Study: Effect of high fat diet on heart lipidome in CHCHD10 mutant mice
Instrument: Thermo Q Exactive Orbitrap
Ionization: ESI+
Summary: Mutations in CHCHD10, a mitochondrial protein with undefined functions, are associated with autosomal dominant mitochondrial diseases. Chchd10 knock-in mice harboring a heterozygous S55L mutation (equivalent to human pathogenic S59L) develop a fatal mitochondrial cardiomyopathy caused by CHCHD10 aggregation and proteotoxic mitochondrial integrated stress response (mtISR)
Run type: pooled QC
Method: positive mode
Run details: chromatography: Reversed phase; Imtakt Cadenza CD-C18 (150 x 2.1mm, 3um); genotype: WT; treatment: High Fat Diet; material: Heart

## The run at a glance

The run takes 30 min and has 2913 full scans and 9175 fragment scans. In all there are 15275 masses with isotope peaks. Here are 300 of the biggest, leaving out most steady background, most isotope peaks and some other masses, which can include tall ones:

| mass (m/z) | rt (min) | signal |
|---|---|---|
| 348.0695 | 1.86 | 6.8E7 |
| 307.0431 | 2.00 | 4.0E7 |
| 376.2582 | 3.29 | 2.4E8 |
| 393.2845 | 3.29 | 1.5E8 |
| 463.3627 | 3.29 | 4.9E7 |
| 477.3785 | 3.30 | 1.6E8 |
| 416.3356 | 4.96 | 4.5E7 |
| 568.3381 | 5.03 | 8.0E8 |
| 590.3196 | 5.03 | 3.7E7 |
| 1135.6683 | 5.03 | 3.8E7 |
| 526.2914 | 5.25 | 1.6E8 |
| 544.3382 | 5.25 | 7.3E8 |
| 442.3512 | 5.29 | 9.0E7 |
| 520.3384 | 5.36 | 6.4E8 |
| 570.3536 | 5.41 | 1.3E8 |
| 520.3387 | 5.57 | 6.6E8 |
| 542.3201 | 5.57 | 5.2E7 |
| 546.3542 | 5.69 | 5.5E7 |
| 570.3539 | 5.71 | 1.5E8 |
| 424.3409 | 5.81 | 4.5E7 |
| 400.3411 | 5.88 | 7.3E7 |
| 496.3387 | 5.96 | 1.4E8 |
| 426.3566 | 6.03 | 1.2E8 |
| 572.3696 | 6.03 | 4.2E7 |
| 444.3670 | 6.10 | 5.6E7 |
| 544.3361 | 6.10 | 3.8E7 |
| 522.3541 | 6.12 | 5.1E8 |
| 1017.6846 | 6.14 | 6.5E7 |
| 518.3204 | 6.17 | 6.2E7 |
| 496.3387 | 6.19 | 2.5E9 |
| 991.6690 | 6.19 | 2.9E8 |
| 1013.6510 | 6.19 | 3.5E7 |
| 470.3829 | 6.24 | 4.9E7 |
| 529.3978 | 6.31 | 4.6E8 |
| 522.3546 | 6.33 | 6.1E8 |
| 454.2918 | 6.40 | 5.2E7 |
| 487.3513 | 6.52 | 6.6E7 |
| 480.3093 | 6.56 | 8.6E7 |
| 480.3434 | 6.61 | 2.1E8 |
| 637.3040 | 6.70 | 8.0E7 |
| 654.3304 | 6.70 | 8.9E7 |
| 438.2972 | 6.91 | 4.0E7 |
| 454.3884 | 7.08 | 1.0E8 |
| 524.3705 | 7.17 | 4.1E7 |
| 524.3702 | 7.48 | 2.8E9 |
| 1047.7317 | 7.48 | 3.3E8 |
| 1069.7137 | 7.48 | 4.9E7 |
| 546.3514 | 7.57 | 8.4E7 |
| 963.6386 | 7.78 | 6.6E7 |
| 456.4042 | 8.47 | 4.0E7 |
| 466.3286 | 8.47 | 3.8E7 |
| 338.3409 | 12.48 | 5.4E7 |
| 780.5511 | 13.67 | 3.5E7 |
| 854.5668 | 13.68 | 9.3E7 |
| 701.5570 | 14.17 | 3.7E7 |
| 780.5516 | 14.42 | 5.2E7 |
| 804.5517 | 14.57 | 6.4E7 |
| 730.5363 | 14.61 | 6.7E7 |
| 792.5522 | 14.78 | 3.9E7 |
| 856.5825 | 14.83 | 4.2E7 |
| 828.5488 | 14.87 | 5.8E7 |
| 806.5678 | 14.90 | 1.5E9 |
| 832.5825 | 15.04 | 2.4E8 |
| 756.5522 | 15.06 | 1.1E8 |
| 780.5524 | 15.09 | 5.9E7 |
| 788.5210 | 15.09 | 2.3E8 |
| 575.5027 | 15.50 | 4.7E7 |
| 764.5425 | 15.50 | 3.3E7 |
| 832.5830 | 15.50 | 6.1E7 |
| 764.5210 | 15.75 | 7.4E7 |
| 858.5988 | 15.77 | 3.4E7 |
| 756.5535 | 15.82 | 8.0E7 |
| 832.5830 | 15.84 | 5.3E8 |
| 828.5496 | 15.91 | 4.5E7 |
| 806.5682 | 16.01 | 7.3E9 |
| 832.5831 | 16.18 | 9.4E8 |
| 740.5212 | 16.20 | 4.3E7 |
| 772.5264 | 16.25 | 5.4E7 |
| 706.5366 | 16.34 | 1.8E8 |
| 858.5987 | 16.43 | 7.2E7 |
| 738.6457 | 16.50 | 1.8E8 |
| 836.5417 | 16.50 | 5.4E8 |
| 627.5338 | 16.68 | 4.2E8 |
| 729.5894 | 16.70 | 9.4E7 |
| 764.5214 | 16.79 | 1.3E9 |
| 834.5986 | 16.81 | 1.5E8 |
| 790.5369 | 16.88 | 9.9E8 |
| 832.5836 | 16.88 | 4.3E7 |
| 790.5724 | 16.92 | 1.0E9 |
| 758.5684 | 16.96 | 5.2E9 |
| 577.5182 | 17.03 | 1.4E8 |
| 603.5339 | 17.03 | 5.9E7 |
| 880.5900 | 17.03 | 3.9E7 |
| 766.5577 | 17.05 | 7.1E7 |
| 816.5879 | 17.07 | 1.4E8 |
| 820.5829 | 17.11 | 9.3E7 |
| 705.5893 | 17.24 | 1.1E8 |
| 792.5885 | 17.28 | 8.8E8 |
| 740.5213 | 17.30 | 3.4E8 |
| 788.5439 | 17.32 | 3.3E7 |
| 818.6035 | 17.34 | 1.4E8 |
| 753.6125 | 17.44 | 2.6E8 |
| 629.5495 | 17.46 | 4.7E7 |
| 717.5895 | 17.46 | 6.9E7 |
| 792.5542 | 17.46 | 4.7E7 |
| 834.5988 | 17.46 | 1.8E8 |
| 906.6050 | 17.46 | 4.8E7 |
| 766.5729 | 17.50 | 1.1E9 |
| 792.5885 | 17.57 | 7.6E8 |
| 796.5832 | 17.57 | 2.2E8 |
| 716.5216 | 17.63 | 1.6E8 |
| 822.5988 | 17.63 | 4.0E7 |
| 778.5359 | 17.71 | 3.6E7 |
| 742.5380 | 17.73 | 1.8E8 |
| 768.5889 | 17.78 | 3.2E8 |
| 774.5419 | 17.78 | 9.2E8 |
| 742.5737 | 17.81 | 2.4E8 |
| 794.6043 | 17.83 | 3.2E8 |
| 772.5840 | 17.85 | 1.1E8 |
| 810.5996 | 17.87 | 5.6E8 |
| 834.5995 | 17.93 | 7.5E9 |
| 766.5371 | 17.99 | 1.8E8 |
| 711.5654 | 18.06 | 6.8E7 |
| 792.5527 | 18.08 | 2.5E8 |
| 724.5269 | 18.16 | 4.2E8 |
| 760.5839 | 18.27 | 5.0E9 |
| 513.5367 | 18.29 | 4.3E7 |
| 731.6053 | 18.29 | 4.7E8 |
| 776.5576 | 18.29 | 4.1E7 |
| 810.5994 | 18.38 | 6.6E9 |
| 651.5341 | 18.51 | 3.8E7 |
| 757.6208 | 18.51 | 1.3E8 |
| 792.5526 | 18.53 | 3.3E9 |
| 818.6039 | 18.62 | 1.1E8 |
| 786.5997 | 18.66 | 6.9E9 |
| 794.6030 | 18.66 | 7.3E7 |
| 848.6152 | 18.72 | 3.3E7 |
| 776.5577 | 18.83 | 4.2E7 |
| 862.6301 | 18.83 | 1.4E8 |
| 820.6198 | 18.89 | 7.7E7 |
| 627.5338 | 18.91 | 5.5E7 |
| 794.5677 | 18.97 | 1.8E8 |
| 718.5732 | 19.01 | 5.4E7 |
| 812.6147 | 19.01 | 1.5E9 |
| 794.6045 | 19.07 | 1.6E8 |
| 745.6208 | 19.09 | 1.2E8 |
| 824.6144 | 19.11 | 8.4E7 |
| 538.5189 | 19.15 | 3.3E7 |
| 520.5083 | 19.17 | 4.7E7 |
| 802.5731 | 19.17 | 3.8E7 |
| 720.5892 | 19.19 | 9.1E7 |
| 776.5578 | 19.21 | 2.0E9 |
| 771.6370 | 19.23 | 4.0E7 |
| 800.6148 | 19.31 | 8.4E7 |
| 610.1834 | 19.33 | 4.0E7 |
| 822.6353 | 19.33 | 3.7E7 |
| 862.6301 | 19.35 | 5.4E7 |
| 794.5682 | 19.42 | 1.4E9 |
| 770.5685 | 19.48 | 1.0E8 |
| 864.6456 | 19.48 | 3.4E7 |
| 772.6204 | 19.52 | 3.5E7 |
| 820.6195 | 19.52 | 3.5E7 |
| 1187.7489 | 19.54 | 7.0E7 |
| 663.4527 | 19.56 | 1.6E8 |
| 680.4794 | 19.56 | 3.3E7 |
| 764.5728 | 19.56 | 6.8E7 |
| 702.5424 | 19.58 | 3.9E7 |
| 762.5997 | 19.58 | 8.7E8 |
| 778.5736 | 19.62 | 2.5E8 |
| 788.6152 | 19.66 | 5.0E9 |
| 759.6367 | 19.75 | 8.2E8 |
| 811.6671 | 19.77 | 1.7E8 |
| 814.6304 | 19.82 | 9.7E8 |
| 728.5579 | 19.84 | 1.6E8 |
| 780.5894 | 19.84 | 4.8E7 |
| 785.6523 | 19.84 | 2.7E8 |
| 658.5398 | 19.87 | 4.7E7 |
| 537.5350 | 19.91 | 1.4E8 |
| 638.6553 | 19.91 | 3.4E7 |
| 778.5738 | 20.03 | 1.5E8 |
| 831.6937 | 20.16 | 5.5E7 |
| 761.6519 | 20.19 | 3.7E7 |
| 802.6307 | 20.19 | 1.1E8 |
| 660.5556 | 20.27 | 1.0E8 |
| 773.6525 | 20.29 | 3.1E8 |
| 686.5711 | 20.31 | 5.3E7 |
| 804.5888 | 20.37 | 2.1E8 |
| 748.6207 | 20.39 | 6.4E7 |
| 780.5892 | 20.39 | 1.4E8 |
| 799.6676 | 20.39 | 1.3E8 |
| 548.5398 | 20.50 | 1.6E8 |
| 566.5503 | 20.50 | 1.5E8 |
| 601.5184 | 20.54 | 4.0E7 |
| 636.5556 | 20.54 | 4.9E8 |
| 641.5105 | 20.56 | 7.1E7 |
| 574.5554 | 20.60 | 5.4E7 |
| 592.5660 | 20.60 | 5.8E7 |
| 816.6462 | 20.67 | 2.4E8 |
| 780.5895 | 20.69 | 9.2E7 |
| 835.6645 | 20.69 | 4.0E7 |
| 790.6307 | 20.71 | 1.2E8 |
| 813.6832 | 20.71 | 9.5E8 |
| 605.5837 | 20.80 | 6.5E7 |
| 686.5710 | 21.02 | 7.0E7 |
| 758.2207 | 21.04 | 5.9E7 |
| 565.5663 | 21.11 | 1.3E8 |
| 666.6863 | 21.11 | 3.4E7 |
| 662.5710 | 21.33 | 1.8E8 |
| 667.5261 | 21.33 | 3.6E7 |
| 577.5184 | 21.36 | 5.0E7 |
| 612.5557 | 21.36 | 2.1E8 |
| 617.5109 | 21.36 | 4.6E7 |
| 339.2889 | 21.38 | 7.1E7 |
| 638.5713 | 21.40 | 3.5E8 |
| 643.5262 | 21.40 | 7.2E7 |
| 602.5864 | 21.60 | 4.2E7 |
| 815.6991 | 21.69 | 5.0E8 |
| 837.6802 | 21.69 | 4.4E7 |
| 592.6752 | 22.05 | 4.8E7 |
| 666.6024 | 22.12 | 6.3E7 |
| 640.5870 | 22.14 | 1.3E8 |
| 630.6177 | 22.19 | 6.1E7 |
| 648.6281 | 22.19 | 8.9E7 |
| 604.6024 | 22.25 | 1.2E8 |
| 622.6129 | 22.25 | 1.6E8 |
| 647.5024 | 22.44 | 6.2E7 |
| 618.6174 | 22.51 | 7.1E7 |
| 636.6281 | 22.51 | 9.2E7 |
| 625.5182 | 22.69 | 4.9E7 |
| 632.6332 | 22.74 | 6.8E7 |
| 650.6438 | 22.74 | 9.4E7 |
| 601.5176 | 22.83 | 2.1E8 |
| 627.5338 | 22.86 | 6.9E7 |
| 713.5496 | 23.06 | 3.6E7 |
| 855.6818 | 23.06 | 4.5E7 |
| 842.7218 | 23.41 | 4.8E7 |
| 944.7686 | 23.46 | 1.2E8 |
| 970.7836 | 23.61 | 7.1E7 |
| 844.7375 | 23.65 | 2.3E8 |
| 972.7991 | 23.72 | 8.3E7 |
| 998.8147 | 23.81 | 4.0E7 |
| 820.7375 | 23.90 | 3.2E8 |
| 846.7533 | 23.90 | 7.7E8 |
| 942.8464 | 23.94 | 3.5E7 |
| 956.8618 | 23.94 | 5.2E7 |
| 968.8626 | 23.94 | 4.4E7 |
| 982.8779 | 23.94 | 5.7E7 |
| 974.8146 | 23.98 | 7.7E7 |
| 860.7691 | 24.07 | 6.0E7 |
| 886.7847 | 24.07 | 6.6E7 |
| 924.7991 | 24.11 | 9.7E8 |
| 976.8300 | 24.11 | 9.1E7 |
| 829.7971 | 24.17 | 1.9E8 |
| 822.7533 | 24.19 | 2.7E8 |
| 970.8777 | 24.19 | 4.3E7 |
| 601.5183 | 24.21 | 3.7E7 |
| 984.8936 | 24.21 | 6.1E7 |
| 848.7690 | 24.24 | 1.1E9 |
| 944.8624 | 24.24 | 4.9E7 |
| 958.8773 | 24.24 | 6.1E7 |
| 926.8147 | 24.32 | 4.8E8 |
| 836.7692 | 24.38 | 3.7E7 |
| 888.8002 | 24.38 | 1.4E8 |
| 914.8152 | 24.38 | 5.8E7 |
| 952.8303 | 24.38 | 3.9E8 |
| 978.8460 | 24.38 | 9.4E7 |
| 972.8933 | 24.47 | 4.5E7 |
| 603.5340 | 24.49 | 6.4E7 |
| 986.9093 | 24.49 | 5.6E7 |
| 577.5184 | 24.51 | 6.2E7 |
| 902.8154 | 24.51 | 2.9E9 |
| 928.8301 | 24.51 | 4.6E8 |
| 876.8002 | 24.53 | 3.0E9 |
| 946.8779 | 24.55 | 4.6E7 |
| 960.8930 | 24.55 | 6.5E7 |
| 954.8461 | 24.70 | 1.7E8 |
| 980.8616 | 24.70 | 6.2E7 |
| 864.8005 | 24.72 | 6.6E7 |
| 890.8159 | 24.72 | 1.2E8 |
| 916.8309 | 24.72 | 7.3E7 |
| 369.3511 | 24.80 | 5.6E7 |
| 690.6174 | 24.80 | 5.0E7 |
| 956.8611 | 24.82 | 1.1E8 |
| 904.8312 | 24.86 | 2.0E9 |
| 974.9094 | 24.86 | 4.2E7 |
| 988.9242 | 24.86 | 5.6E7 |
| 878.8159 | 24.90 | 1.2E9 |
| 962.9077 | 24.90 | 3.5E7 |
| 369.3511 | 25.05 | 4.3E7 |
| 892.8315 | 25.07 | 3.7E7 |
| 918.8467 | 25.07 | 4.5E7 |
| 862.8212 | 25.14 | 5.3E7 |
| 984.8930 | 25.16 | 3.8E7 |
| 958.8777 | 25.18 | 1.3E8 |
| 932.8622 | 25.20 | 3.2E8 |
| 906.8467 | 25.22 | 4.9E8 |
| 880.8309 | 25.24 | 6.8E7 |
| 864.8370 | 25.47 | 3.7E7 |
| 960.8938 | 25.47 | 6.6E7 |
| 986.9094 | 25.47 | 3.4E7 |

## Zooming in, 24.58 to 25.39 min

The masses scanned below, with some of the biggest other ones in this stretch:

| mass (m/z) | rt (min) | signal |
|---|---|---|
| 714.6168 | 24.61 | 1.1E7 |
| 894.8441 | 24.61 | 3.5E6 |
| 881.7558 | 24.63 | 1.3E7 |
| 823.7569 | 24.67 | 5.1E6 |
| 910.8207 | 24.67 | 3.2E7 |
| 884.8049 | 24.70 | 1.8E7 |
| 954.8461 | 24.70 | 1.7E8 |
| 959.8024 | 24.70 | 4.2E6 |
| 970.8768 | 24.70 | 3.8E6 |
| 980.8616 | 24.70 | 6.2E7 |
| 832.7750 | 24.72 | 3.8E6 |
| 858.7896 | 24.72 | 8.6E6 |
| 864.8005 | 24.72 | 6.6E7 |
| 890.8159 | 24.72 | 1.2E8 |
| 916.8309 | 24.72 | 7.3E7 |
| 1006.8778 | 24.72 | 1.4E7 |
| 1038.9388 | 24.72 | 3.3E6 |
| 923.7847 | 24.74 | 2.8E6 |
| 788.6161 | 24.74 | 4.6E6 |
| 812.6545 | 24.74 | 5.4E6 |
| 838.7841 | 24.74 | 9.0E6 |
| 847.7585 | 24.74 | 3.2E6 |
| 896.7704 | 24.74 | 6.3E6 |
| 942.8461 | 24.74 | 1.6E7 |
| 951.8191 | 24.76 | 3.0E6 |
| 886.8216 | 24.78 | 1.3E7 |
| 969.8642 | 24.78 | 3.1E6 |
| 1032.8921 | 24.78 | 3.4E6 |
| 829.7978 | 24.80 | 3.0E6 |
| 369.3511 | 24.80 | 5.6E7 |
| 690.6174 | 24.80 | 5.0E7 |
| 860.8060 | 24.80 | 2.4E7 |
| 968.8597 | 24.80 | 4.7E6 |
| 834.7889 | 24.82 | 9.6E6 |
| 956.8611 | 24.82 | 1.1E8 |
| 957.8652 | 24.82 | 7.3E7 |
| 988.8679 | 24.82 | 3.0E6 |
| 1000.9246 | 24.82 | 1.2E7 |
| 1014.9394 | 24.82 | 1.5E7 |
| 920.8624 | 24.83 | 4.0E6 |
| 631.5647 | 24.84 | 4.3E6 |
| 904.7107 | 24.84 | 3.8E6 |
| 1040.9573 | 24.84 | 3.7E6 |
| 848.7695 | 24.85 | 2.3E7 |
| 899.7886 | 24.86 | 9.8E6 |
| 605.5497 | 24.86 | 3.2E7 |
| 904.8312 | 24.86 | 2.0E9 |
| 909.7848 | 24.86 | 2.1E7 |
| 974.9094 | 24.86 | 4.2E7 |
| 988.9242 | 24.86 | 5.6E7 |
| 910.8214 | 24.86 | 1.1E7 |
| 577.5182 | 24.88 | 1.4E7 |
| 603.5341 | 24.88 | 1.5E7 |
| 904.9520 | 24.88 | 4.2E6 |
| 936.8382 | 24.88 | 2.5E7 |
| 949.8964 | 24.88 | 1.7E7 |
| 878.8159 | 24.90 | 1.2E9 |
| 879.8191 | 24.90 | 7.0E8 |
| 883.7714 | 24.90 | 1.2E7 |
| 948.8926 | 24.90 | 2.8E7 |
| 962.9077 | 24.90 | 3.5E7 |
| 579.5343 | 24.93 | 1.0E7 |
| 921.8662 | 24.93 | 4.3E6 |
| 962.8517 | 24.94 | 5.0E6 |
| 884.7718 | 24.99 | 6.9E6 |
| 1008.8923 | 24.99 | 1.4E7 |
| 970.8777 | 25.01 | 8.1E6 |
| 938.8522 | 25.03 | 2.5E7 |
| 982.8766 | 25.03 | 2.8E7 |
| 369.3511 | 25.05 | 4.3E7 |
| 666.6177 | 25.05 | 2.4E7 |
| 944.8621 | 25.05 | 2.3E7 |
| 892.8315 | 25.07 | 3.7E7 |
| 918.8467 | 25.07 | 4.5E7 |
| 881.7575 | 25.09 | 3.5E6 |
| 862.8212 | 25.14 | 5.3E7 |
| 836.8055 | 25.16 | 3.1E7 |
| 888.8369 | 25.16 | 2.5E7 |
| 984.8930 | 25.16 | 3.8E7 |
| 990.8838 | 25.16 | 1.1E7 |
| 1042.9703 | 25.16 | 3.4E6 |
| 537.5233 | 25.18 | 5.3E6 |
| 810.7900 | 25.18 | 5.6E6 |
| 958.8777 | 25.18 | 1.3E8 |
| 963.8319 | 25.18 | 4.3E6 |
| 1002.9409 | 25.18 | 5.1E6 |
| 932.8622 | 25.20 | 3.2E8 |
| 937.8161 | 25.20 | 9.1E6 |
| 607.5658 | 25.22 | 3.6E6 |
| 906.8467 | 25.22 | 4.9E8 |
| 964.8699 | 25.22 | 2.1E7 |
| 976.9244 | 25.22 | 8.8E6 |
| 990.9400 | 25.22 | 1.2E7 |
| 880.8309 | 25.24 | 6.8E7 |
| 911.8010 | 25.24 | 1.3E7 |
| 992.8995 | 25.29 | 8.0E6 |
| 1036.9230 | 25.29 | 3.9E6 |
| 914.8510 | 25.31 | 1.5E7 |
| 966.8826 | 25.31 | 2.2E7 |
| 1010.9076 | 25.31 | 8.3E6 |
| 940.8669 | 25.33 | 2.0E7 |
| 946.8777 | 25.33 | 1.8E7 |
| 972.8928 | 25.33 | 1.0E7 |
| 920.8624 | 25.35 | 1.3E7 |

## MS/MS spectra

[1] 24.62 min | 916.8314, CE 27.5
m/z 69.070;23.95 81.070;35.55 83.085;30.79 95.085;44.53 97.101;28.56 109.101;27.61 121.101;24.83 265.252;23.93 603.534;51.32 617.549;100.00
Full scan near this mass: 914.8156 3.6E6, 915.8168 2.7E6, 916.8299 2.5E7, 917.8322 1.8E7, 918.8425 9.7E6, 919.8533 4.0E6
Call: Level 3: TG 55:3 | C58H106O6 | [M+NH4]+.
Annotated peaks:
m/z 617.549 C40H73O4+
m/z 603.534 C39H71O4+
m/z 265.252 C18H33O+
m/z 121.101 C9H13+
m/z 109.101 C8H13+
m/z 97.101 C7H13+
m/z 95.085 C7H11+
m/z 83.085 C6H11+
m/z 81.070 C6H9+
m/z 69.070 C5H9+

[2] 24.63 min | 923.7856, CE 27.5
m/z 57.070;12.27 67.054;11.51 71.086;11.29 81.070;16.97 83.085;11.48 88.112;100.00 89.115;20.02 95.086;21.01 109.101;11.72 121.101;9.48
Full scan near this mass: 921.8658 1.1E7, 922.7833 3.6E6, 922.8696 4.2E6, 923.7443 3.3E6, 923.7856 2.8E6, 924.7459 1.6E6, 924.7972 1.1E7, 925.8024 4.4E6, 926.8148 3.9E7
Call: The ion is C59H104NO6+. Estimated probability 0.95. Class: Glycerolipids. What was isolated is the M+1 isotope of that ion. The spectrum may be mixed.

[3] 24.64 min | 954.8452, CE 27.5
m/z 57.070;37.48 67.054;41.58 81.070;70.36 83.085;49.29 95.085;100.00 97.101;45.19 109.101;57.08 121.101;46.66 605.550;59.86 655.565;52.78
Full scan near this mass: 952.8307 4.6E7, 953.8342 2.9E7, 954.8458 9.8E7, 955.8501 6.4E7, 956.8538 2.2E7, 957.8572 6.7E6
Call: Lipid: TG 58:5 (C61H108O6, [M+NH4]+).
Annotated peaks:
m/z 655.565 C43H75O4+
m/z 605.550 C39H73O4+
m/z 121.101 C9H13+
m/z 109.101 C8H13+
m/z 97.101 C7H13+
m/z 95.085 C7H11+
m/z 83.085 C6H11+
m/z 81.070 C6H9+
m/z 67.054 C5H7+
m/z 57.070 C4H9+

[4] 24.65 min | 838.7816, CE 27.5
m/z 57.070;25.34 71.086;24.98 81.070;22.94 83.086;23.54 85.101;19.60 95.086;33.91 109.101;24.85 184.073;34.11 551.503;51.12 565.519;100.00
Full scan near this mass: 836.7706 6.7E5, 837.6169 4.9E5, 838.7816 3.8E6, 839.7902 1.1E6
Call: Lipid: TG 49:0 (C52H100O6, [M+NH4]+). Sum composition; the individual chains are not resolved.
Annotated peaks:
m/z 565.519 C36H69O4+
m/z 551.503 C35H67O4+
m/z 109.101 C8H13+
m/z 95.086 C7H11+
m/z 85.101 C6H13+
m/z 83.086 C6H11+
m/z 81.070 C6H9+
m/z 71.086 C5H11+
m/z 57.070 C4H9+

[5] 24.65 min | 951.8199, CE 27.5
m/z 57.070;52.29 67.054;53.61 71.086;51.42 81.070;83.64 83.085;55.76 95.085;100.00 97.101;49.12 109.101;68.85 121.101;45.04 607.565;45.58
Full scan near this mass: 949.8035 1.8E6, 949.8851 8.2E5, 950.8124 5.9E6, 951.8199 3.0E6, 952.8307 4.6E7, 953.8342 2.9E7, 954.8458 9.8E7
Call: Ion formula probably C61H108NO6+.

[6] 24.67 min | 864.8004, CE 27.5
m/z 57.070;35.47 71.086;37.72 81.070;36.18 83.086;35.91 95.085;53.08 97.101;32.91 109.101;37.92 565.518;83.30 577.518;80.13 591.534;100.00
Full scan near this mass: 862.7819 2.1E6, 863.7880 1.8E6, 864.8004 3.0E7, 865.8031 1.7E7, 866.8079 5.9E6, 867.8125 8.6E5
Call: triacylglycerol; TG 51:1; C54H102O6; [M+NH4]+.
Annotated peaks:
m/z 591.534 C38H71O4+
m/z 577.518 C37H69O4+
m/z 565.518 C36H69O4+
m/z 109.101 C8H13+
m/z 97.101 C7H13+
m/z 95.085 C7H11+
m/z 83.086 C6H11+
m/z 81.070 C6H9+
m/z 71.086 C5H11+
m/z 57.070 C4H9+

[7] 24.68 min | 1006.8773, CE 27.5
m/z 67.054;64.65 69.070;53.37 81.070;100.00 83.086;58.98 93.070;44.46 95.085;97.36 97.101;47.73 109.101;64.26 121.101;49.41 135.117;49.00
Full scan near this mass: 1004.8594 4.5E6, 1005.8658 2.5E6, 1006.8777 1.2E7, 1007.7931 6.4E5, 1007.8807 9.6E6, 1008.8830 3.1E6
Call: The ion is C65H116NO6+. Estimated probability 0.99.
Annotated peaks:
m/z 135.117 C10H15+
m/z 121.101 C9H13+
m/z 109.101 C8H13+
m/z 97.101 C7H13+
m/z 95.085 C7H11+
m/z 93.070 C7H9+
m/z 83.086 C6H11+
m/z 81.070 C6H9+
m/z 69.070 C5H9+
m/z 67.054 C5H7+

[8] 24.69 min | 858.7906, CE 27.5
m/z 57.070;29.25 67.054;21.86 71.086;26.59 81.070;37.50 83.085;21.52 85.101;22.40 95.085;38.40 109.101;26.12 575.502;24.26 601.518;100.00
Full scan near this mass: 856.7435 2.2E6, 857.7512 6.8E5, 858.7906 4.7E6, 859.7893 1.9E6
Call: C55H104NO5+; most likely C55H100O5 as [M+NH4]+. No structure assigned. Estimated probability 0.78.
Annotated peaks:
m/z 601.518 C39H69O4+
m/z 575.502 C37H67O4+
m/z 109.101 C8H13+
m/z 95.085 C7H11+
m/z 85.101 C6H13+
m/z 83.085 C6H11+
m/z 81.070 C6H9+
m/z 71.086 C5H11+
m/z 67.054 C5H7+
m/z 57.070 C4H9+

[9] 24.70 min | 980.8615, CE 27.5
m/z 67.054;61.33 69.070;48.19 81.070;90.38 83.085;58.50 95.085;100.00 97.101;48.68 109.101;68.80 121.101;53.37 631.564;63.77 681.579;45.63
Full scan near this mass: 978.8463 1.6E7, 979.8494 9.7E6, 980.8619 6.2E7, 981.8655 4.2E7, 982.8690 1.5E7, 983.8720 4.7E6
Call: The ion is C63H114NO6+. Estimated probability 0.93. Class: Glycerolipids.
Annotated peaks:
m/z 681.579 C45H77O4+
m/z 631.564 C41H75O4+
m/z 121.101 C9H13+
m/z 109.101 C8H13+
m/z 97.101 C7H13+
m/z 95.085 C7H11+
m/z 83.085 C6H11+
m/z 81.070 C6H9+
m/z 69.070 C5H9+
m/z 67.054 C5H7+

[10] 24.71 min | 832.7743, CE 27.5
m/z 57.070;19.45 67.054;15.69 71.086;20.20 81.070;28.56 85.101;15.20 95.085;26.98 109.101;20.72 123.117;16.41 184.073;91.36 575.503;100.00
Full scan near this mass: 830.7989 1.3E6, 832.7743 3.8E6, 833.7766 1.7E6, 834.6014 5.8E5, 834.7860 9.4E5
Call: Low-mass fragments fit 123.117 C9H15+, 109.101 C8H13+, 95.085 C7H11+, 85.101 C6H13+, 81.070 C6H9+, 71.086 C5H11+, 67.054 C5H7+, 57.070 C4H9+.

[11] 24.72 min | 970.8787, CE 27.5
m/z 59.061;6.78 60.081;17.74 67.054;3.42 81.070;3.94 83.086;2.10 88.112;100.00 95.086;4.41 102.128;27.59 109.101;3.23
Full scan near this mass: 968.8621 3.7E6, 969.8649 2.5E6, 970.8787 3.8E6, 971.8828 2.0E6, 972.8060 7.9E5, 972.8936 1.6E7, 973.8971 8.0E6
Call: The ion is C62H116NO6+. Estimated probability 0.97. Class: Glycerolipids.
Annotated peaks:
m/z 95.086 C7H11+

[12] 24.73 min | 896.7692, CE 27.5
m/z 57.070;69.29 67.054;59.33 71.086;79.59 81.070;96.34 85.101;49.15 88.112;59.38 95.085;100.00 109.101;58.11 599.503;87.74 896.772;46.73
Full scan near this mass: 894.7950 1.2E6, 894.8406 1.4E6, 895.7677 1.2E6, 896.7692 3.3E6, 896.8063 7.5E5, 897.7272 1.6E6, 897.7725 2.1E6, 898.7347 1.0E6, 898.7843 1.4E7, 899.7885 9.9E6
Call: The ion is C57H102NO6+. Estimated probability 0.97.
Annotated peaks:
m/z 896.772 C57H102NO6+ (precursor)
m/z 599.503 C39H67O4+
m/z 109.101 C8H13+
m/z 95.085 C7H11+
m/z 85.101 C6H13+
m/z 81.070 C6H9+
m/z 71.086 C5H11+
m/z 67.054 C5H7+
m/z 57.070 C4H9+

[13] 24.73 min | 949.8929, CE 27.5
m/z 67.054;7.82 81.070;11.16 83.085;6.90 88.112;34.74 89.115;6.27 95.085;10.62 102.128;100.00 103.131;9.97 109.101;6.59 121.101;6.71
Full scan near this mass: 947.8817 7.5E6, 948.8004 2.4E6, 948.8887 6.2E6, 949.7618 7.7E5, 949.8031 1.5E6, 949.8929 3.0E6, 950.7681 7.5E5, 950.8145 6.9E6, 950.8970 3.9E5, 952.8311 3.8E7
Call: Low-mass fragments fit 121.101 C9H13+, 109.101 C8H13+, 102.128 C6H16N+, 95.085 C7H11+, 88.112 C5H14N+, 83.085 C6H11+, 81.070 C6H9+, 67.054 C5H7+.

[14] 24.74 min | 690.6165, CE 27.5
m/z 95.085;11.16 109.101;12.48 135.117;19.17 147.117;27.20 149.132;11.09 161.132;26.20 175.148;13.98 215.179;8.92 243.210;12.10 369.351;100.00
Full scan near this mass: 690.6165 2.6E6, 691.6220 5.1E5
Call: cholesteryl ester; CE 20:4; C47H76O2; [M+NH4]+.
Annotated peaks:
m/z 369.351 C27H45+
m/z 243.210 C18H27+
m/z 215.179 C16H23+
m/z 175.148 C13H19+
m/z 161.132 C12H17+
m/z 149.132 C11H17+
m/z 147.117 C11H15+
m/z 135.117 C10H15+
m/z 109.101 C8H13+
m/z 95.085 C7H11+

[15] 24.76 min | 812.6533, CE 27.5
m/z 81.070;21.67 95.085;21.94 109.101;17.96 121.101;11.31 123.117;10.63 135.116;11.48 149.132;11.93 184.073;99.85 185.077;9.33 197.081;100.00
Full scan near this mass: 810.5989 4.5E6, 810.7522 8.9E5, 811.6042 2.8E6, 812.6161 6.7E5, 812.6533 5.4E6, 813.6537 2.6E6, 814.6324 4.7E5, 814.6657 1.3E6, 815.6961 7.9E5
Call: Precursor ion composition C47H91NO7P+; no structure assigned.
Annotated peaks:
m/z 197.081 C10H13O4+
m/z 149.132 C11H17+
m/z 135.116 C10H15+
m/z 123.117 C9H15+
m/z 121.101 C9H13+
m/z 109.101 C8H13+
m/z 95.085 C7H11+
m/z 81.070 C6H9+

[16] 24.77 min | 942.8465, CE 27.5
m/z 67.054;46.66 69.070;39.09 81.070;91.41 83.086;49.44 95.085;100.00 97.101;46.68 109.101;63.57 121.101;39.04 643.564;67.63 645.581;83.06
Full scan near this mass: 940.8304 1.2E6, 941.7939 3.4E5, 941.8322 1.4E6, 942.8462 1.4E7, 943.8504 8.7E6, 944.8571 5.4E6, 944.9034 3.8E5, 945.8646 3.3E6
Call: The ion is C60H112NO6+. Estimated probability 1.00. Class: Glycerolipids.
Annotated peaks:
m/z 645.581 C42H77O4+
m/z 643.564 C42H75O4+
m/z 121.101 C9H13+
m/z 109.101 C8H13+
m/z 97.101 C7H13+
m/z 95.085 C7H11+
m/z 83.086 C6H11+
m/z 81.070 C6H9+
m/z 69.070 C5H9+
m/z 67.054 C5H7+

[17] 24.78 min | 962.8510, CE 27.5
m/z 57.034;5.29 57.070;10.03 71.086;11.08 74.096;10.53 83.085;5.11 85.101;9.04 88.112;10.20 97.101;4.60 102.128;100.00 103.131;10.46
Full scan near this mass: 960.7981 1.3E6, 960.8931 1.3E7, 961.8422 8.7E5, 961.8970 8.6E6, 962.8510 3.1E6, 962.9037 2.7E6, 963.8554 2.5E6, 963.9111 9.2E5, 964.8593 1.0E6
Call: Ion formula probably C63H112NO5+. Another ion of the same compound would help confirm this. Estimated probability 0.66.
Annotated peaks:
m/z 102.128 C6H16N+
m/z 97.101 C7H13+
m/z 88.112 C5H14N+
m/z 85.101 C6H13+
m/z 83.085 C6H11+
m/z 74.096 C4H12N+
m/z 71.086 C5H11+
m/z 57.070 C4H9+
m/z 57.034 C3H5O+

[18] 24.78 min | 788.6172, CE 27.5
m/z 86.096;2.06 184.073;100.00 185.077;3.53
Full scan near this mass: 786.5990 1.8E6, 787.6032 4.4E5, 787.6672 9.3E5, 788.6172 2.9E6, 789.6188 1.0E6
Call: [M+H]+ of PC 36:1, C44H86NO8P (rule-based lipid annotation).

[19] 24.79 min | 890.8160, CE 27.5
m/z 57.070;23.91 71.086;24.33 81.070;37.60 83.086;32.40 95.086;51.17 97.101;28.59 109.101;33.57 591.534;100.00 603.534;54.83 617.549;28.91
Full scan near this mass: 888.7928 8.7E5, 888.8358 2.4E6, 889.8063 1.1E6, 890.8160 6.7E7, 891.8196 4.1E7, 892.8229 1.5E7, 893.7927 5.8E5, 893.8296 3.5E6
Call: [M+NH4]+ of TG 53:2, C56H104O6 (rule-based lipid annotation). Only the total of carbons and double bonds is known.
Annotated peaks:
m/z 617.549 C40H73O4+
m/z 603.534 C39H71O4+
m/z 591.534 C38H71O4+
m/z 109.101 C8H13+
m/z 97.101 C7H13+
m/z 95.086 C7H11+
m/z 83.086 C6H11+
m/z 81.070 C6H9+
m/z 71.086 C5H11+
m/z 57.070 C4H9+

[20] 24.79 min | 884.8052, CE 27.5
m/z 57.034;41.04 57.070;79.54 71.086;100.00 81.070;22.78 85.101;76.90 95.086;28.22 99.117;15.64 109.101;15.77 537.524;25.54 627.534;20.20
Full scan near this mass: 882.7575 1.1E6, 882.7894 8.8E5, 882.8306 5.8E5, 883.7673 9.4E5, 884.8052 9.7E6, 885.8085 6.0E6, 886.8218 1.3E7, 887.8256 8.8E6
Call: The ion is C57H106NO5+. Another ion of the same compound would help confirm this. Estimated probability 0.98.
Annotated peaks:
m/z 627.534 C41H71O4+
m/z 537.524 C35H69O3+
m/z 109.101 C8H13+
m/z 99.117 C7H15+
m/z 95.086 C7H11+
m/z 85.101 C6H13+
m/z 81.070 C6H9+
m/z 71.086 C5H11+
m/z 57.070 C4H9+
m/z 57.034 C3H5O+

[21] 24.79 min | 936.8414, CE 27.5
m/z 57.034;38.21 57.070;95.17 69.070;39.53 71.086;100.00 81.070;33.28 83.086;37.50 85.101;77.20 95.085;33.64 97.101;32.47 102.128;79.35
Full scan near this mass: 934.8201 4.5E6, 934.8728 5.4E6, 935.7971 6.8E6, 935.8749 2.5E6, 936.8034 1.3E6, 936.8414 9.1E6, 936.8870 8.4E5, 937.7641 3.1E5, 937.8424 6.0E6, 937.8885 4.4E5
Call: Ion formula probably C61H110NO5+. Estimated probability 0.74.
Annotated peaks:
m/z 97.101 C7H13+
m/z 95.085 C7H11+
m/z 85.101 C6H13+
m/z 83.086 C6H11+
m/z 81.070 C6H9+
m/z 71.086 C5H11+
m/z 69.070 C5H9+
m/z 57.070 C4H9+
m/z 57.034 C3H5O+

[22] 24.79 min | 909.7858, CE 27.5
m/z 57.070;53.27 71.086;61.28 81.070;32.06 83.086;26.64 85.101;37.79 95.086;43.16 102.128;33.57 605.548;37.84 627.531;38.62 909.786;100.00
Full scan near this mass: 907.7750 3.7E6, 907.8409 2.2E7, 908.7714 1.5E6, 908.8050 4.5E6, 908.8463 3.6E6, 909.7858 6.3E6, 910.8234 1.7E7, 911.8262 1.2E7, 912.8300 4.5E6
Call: Ion formula probably C57H106NaO6+.
Annotated peaks:
m/z 909.786 C57H106NaO6+ (precursor)
m/z 627.531 C39H72NaO4+
m/z 95.086 C7H11+
m/z 85.101 C6H13+
m/z 83.086 C6H11+
m/z 81.070 C6H9+
m/z 71.086 C5H11+
m/z 57.070 C4H9+

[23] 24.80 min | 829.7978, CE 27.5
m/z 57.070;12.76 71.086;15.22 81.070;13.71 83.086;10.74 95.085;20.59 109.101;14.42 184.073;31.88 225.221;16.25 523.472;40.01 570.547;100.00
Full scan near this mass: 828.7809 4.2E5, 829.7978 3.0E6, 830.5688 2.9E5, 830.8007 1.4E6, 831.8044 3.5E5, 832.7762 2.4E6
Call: Low-mass fragments fit 109.101 C8H13+, 95.085 C7H11+, 83.086 C6H11+, 81.070 C6H9+, 71.086 C5H11+, 57.070 C4H9+.

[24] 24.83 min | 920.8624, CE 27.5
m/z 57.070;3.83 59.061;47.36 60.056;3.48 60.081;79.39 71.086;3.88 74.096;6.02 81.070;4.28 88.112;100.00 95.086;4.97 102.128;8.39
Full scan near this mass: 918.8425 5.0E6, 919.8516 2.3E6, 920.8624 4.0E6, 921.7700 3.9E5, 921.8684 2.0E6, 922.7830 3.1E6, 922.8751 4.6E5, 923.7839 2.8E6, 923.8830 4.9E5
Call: Ion formula probably C58H114NO6+. A better scan would help confirm this. Estimated probability 0.86.
Annotated peaks:
m/z 95.086 C7H11+
m/z 81.070 C6H9+

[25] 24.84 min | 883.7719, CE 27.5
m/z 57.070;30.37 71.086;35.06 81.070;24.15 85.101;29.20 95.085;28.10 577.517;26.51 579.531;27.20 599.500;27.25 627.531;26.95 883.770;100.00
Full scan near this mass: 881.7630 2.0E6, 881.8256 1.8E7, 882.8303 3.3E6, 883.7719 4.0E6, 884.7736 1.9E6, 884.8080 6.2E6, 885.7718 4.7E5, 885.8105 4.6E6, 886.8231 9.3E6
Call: C55H104NaO6+; most likely C55H104O6 as [M+Na]+. No structure assigned. Estimated probability 0.85. Class: Glycerolipids.
Annotated peaks:
m/z 883.770 C55H104NaO6+ (precursor)
m/z 627.531 C39H72NaO4+
m/z 599.500 C37H68NaO4+
m/z 579.531 C35H72NaO4+
m/z 95.085 C7H11+
m/z 85.101 C6H13+
m/z 81.070 C6H9+
m/z 71.086 C5H11+
m/z 57.070 C4H9+

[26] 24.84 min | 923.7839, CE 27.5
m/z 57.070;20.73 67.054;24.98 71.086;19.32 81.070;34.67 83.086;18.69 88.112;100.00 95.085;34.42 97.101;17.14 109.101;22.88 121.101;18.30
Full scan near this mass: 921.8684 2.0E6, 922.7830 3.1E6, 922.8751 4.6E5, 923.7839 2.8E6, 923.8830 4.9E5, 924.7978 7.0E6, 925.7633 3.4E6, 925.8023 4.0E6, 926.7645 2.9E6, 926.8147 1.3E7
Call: The ion is C59H104NO6+. Estimated probability 0.95. Class: Glycerolipids. What was isolated is the M+1 isotope of that ion.

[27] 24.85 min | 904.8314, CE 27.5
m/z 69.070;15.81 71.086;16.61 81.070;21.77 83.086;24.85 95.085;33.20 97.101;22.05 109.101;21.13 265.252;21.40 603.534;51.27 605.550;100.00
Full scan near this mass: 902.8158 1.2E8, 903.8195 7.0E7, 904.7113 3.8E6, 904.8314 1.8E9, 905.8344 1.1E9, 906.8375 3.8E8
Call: triacylglycerol; TG 54:2; C57H106O6; [M+NH4]+.
Annotated peaks:
m/z 605.550 C39H73O4+
m/z 603.534 C39H71O4+
m/z 265.252 C18H33O+
m/z 109.101 C8H13+
m/z 97.101 C7H13+
m/z 95.085 C7H11+
m/z 83.086 C6H11+
m/z 81.070 C6H9+
m/z 71.086 C5H11+
m/z 69.070 C5H9+

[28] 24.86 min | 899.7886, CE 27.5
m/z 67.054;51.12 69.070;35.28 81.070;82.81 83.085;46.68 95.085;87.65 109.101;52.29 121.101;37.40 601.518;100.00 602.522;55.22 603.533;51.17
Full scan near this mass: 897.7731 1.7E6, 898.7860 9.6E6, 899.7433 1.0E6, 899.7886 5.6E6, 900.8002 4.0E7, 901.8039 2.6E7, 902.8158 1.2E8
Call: Ion formula probably C57H104NO6+.

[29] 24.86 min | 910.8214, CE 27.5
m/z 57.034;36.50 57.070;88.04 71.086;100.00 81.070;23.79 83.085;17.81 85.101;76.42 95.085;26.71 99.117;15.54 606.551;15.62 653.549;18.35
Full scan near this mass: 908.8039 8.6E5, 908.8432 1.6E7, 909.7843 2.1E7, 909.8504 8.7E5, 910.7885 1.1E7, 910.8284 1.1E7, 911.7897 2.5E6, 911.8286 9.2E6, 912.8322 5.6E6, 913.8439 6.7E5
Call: Ion formula probably C59H108NO5+. Estimated probability 0.57.
Annotated peaks:
m/z 653.549 C43H73O4+
m/z 99.117 C7H15+
m/z 95.085 C7H11+
m/z 85.101 C6H13+
m/z 83.085 C6H11+
m/z 81.070 C6H9+
m/z 71.086 C5H11+
m/z 57.070 C4H9+
m/z 57.034 C3H5O+

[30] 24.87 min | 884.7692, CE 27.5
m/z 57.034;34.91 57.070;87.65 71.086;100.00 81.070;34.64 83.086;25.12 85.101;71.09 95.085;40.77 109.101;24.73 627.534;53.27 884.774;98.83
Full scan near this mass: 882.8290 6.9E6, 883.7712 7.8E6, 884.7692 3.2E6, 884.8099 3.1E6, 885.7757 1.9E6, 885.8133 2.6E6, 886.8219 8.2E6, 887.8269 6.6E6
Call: Ion formula probably C56H102NO6+.
Annotated peaks:
m/z 884.774 C56H102NO6+ (precursor)
m/z 627.534 C41H71O4+
m/z 109.101 C8H13+
m/z 95.085 C7H11+
m/z 85.101 C6H13+
m/z 83.086 C6H11+
m/z 81.070 C6H9+
m/z 71.086 C5H11+
m/z 57.070 C4H9+
m/z 57.034 C3H5O+

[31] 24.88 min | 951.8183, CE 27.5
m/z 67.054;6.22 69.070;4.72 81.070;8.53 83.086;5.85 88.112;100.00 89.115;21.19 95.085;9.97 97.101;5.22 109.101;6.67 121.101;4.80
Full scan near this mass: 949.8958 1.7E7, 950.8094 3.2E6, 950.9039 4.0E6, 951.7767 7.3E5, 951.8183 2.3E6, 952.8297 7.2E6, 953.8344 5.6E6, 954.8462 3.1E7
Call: The ion is C61H108NO6+. What was isolated is the M+1 isotope of that ion. Estimated probability 0.98.

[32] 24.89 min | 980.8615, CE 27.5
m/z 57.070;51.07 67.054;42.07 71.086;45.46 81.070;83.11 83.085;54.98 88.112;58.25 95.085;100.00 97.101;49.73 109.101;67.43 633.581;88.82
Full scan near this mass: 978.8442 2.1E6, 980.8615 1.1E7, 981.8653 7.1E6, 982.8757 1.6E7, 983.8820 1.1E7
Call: The ion is C63H114NO6+. A better scan would help confirm this. Estimated probability 0.91.
Annotated peaks:
m/z 633.581 C41H77O4+
m/z 109.101 C8H13+
m/z 97.101 C7H13+
m/z 95.085 C7H11+
m/z 83.085 C6H11+
m/z 81.070 C6H9+
m/z 71.086 C5H11+
m/z 67.054 C5H7+
m/z 57.070 C4H9+

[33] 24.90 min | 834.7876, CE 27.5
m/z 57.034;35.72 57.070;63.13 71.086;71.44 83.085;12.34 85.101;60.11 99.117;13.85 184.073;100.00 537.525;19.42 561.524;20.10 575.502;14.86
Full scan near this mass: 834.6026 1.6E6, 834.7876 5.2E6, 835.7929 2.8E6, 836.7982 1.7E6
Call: Low-mass fragments fit 99.117 C7H15+, 85.101 C6H13+, 83.085 C6H11+, 71.086 C5H11+, 57.070 C4H9+, 57.034 C3H5O+.

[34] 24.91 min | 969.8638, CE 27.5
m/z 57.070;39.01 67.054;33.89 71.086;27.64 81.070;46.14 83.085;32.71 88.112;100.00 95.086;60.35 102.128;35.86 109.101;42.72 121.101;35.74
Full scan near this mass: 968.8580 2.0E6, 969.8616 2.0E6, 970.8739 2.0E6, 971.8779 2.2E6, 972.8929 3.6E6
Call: Low-mass fragments fit 121.101 C9H13+, 109.101 C8H13+, 102.128 C6H16N+, 95.086 C7H11+, 88.112 C5H14N+, 83.085 C6H11+, 81.070 C6H9+, 71.086 C5H11+, 67.054 C5H7+, 57.070 C4H9+.

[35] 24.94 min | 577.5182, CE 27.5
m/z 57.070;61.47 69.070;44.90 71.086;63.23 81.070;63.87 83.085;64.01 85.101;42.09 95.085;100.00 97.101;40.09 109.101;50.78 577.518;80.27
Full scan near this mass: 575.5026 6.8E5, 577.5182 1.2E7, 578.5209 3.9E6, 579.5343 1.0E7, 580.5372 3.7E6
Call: The ion is C37H69O4+. Estimated probability 1.00.
Annotated peaks:
m/z 577.518 C37H69O4+ (precursor)
m/z 109.101 C8H13+
m/z 97.101 C7H13+
m/z 95.085 C7H11+
m/z 85.101 C6H13+
m/z 83.085 C6H11+
m/z 81.070 C6H9+
m/z 71.086 C5H11+
m/z 69.070 C5H9+
m/z 57.070 C4H9+

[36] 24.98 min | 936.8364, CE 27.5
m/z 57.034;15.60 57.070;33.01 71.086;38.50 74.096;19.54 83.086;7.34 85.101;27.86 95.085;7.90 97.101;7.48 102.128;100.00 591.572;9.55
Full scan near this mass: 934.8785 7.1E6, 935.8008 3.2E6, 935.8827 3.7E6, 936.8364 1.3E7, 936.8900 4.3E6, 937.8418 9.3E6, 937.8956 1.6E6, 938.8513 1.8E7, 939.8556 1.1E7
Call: Ion formula probably C61H110NO5+. Estimated probability 0.74.
Annotated peaks:
m/z 591.572 C39H75O3+
m/z 97.101 C7H13+
m/z 95.085 C7H11+
m/z 85.101 C6H13+
m/z 83.086 C6H11+
m/z 71.086 C5H11+
m/z 57.070 C4H9+
m/z 57.034 C3H5O+

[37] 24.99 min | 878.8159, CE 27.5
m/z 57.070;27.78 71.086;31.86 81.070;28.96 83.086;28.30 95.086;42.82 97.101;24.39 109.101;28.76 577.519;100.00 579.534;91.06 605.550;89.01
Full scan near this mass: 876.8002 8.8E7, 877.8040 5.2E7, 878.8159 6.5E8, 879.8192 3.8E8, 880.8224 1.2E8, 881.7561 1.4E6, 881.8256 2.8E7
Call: Elutes with scan 25, and the two masses fit one molecule, C55H104O6, as [M+Na]+ there and [M+NH4]+ here. Lipid: TG 52:1 (C55H104O6, [M+NH4]+). Only the total of carbons and double bonds is known.
Annotated peaks:
m/z 605.550 C39H73O4+
m/z 579.534 C37H71O4+
m/z 577.519 C37H69O4+
m/z 109.101 C8H13+
m/z 97.101 C7H13+
m/z 95.086 C7H11+
m/z 83.086 C6H11+
m/z 81.070 C6H9+
m/z 71.086 C5H11+
m/z 57.070 C4H9+

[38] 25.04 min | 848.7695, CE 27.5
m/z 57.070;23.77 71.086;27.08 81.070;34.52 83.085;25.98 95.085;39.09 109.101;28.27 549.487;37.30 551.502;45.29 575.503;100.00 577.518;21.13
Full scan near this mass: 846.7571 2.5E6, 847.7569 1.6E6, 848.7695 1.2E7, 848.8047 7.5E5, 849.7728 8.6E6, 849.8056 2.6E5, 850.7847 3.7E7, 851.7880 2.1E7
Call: Lipid: TG 50:2 (C53H98O6, [M+NH4]+).
Annotated peaks:
m/z 577.518 C37H69O4+
m/z 575.503 C37H67O4+
m/z 551.502 C35H67O4+
m/z 549.487 C35H65O4+
m/z 109.101 C8H13+
m/z 95.085 C7H11+
m/z 83.085 C6H11+
m/z 81.070 C6H9+
m/z 71.086 C5H11+
m/z 57.070 C4H9+

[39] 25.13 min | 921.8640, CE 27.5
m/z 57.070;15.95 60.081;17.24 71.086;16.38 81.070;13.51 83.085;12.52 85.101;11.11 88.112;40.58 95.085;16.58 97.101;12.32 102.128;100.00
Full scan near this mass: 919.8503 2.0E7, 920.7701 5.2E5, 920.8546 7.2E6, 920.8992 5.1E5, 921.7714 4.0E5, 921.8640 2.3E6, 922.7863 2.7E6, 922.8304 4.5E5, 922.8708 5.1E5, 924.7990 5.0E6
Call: Low-mass fragments fit 102.128 C6H16N+, 97.101 C7H13+, 95.085 C7H11+, 88.112 C5H14N+, 85.101 C6H13+, 83.085 C6H11+, 81.070 C6H9+, 71.086 C5H11+, 60.081 C3H10N+, 57.070 C4H9+.

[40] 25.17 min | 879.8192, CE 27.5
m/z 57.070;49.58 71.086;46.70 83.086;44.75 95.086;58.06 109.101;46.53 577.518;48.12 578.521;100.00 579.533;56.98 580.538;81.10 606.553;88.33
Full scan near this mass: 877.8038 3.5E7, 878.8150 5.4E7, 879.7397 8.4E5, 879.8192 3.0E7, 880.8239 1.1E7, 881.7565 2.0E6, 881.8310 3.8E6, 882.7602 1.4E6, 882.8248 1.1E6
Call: The ion is C55H108NO6+. Estimated probability 0.92. Class: Glycerolipids. What was isolated is the M+1 isotope of that ion.

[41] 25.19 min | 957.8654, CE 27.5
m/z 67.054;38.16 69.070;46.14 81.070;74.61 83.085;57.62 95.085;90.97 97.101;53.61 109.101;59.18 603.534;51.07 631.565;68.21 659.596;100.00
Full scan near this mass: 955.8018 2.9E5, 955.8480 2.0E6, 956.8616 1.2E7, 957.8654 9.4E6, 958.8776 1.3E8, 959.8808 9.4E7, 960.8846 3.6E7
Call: Ion formula probably C61H114NO6+.

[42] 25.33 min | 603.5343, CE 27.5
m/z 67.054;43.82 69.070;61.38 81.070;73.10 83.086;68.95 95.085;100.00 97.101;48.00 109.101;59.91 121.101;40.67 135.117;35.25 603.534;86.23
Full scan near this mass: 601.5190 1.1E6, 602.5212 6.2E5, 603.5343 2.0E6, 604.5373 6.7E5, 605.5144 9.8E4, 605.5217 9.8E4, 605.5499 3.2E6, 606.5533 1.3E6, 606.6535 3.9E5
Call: The ion is C39H71O4+. Estimated probability 1.00. Class: Glycerolipids.
Annotated peaks:
m/z 603.534 C39H71O4+ (precursor)
m/z 135.117 C10H15+
m/z 121.101 C9H13+
m/z 109.101 C8H13+
m/z 97.101 C7H13+
m/z 95.085 C7H11+
m/z 83.086 C6H11+
m/z 81.070 C6H9+
m/z 69.070 C5H9+
m/z 67.054 C5H7+

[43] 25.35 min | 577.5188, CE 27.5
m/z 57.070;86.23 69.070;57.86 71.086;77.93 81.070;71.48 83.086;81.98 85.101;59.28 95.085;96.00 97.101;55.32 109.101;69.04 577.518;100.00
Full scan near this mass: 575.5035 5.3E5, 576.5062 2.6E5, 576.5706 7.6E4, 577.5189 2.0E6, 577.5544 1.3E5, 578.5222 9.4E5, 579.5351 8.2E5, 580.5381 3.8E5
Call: The ion is C37H69O4+. Estimated probability 1.00. Class: Glycerolipids.
Annotated peaks:
m/z 577.518 C37H69O4+ (precursor)
m/z 109.101 C8H13+
m/z 97.101 C7H13+
m/z 95.085 C7H11+
m/z 85.101 C6H13+
m/z 83.086 C6H11+
m/z 81.070 C6H9+
m/z 71.086 C5H11+
m/z 69.070 C5H9+
m/z 57.070 C4H9+

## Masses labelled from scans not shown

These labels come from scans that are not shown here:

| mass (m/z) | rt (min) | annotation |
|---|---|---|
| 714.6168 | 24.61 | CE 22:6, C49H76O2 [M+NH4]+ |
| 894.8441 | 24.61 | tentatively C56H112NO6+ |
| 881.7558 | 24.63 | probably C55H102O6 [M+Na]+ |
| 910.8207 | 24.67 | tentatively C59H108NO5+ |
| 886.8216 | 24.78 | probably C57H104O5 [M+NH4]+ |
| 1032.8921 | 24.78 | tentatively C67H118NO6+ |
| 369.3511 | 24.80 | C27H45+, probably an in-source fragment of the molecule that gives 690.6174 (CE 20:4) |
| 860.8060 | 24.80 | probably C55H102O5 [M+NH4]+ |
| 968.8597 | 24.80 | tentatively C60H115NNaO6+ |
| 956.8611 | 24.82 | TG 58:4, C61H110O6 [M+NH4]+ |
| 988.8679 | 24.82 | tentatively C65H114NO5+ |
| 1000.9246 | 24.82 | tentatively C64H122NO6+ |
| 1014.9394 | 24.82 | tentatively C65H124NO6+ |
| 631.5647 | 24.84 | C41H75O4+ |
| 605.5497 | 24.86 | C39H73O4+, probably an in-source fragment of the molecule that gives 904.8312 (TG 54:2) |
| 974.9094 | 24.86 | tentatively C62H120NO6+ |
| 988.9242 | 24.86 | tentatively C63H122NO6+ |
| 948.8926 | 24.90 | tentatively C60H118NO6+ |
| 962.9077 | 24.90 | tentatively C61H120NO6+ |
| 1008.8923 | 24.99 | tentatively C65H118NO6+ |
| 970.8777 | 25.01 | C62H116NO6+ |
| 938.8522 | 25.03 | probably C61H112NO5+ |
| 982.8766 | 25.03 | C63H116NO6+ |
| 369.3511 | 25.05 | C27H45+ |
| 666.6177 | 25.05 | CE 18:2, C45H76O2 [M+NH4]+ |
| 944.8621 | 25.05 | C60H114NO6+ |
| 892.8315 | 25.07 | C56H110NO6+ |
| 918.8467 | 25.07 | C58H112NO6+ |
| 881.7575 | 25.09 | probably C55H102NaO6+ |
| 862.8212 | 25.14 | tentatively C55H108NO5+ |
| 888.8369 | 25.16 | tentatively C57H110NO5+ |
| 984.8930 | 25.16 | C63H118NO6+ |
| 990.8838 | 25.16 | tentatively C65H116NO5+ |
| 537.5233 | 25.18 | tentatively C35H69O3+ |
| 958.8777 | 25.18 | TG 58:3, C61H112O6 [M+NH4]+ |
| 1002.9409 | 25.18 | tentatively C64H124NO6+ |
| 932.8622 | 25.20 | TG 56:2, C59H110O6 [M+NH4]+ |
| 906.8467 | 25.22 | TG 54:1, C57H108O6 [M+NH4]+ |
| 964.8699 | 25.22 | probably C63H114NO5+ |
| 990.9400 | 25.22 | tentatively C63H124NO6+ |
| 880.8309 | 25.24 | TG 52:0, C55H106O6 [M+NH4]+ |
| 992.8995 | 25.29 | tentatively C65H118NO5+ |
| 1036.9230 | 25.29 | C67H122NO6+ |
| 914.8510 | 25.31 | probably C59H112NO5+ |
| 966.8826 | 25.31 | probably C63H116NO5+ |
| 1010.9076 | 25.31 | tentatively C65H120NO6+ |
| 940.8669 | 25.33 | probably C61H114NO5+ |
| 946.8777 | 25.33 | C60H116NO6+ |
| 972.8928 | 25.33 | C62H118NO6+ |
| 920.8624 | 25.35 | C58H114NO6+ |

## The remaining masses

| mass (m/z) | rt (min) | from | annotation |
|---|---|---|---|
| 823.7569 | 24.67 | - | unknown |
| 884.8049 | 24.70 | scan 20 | probably C57H106NO5+ |
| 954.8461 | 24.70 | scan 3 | TG 58:5, C61H108O6 [M+NH4]+ |
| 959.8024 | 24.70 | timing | probably [M+Na]+ of the molecule that gives 954.8461 (TG 58:5) |
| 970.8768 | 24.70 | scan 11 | C62H116NO6+ |
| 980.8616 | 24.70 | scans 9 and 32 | C63H114NO6+ |
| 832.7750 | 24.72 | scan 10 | unknown |
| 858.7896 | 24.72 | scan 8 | probably C55H100O5 [M+NH4]+ |
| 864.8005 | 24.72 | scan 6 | TG 51:1, C54H102O6 [M+NH4]+ |
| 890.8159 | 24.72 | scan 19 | TG 53:2, C56H104O6 [M+NH4]+ |
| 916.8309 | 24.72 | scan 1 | TG 55:3, C58H106O6 [M+NH4]+ |
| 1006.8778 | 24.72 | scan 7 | C65H116NO6+ |
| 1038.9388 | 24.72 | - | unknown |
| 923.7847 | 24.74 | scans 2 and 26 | perhaps an isotope peak of C59H104NO6+ |
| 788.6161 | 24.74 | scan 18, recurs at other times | PC 36:1, C44H86NO8P [M+H]+ (perhaps background, or a peak's tail) |
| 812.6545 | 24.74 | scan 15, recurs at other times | C47H91NO7P+ (perhaps background, or a peak's tail) |
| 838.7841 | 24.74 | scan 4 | TG 49:0, C52H100O6 [M+NH4]+ |
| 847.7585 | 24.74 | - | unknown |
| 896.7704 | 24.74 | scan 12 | C57H102NO6+ |
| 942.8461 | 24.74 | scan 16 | C60H112NO6+ |
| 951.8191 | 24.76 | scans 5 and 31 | perhaps an isotope peak of C61H108NO6+ |
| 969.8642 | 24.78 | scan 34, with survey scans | probably an isotope peak of 968.8597 |
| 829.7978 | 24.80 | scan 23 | unknown |
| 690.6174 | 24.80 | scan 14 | CE 20:4, C47H76O2 [M+NH4]+ |
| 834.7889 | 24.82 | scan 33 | unknown |
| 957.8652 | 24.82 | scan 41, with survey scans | probably an isotope peak of 956.8611 |
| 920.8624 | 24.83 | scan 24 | tentatively C58H114NO6+ |
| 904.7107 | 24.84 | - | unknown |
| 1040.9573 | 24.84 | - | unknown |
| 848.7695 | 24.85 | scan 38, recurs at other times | TG 50:2, C53H98O6 [M+NH4]+ (perhaps background, or a peak's tail) |
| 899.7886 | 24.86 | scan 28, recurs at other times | perhaps an isotope peak of C57H104NO6+ (perhaps background, or a peak's tail) |
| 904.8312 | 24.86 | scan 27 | TG 54:2, C57H106O6 [M+NH4]+ |
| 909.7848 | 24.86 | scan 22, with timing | probably [M+Na]+ of the molecule that gives 904.8312 (TG 54:2) |
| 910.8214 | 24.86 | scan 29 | tentatively C59H108NO5+ |
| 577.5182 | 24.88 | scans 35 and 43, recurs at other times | C37H69O4+ (perhaps background, or a peak's tail) |
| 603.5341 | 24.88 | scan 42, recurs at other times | C39H71O4+ (perhaps background, or a peak's tail) |
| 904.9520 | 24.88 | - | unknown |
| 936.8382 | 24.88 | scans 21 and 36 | tentatively C61H110NO5+ |
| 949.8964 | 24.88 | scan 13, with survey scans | probably an isotope peak of 948.8926 |
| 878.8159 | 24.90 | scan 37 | TG 52:1, C55H104O6 [M+NH4]+ |
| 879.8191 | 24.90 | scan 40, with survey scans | probably an isotope peak of 878.8159 |
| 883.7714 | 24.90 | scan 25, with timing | probably [M+Na]+ of the molecule that gives 878.8159 (TG 52:1) |
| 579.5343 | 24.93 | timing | probably an in-source fragment of the molecule that gives 878.8159 (TG 52:1) |
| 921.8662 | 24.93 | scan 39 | unknown |
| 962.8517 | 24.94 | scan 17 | tentatively C63H112NO5+ |
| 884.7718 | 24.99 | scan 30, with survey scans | probably an isotope peak of 883.7714, and not the ion that its scan alone suggests |
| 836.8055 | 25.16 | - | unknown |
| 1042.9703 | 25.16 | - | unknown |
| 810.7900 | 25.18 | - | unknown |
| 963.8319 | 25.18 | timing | probably [M+Na]+ of the molecule that gives 958.8777 (TG 58:3) |
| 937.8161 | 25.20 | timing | probably [M+Na]+ of the molecule that gives 932.8622 (TG 56:2) |
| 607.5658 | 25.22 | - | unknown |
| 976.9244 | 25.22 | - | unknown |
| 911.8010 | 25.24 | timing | probably [M+Na]+ of the molecule that gives 906.8467 (TG 54:1) |

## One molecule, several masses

- At 24.70 min, 2 masses probably come from one molecule, TG 58:5 (C61H108O6): 954.8461 [M+NH4]+ and 959.8024 [M+Na]+.
- At 24.80 min, 2 masses probably come from one molecule, CE 20:4 (C47H76O2): 690.6174 [M+NH4]+ and 369.3511 fragment.
- At 24.86 min, 3 masses probably come from one molecule, TG 54:2 (C57H106O6): 904.8312 [M+NH4]+, 909.7848 [M+Na]+ and 605.5497 fragment.
- At 24.90 min, 3 masses probably come from one molecule, TG 52:1 (C55H104O6): 878.8159 [M+NH4]+, 883.7714 [M+Na]+ and 579.5343 fragment.
- At 25.18 min, 2 masses probably come from one molecule, TG 58:3 (C61H112O6): 958.8777 [M+NH4]+ and 963.8319 [M+Na]+.
- At 25.20 min, 2 masses probably come from one molecule, TG 56:2 (C59H110O6): 932.8622 [M+NH4]+ and 937.8161 [M+Na]+.
- At 25.22 min, 2 masses probably come from one molecule, TG 54:1 (C57H108O6): 906.8467 [M+NH4]+ and 911.8010 [M+Na]+.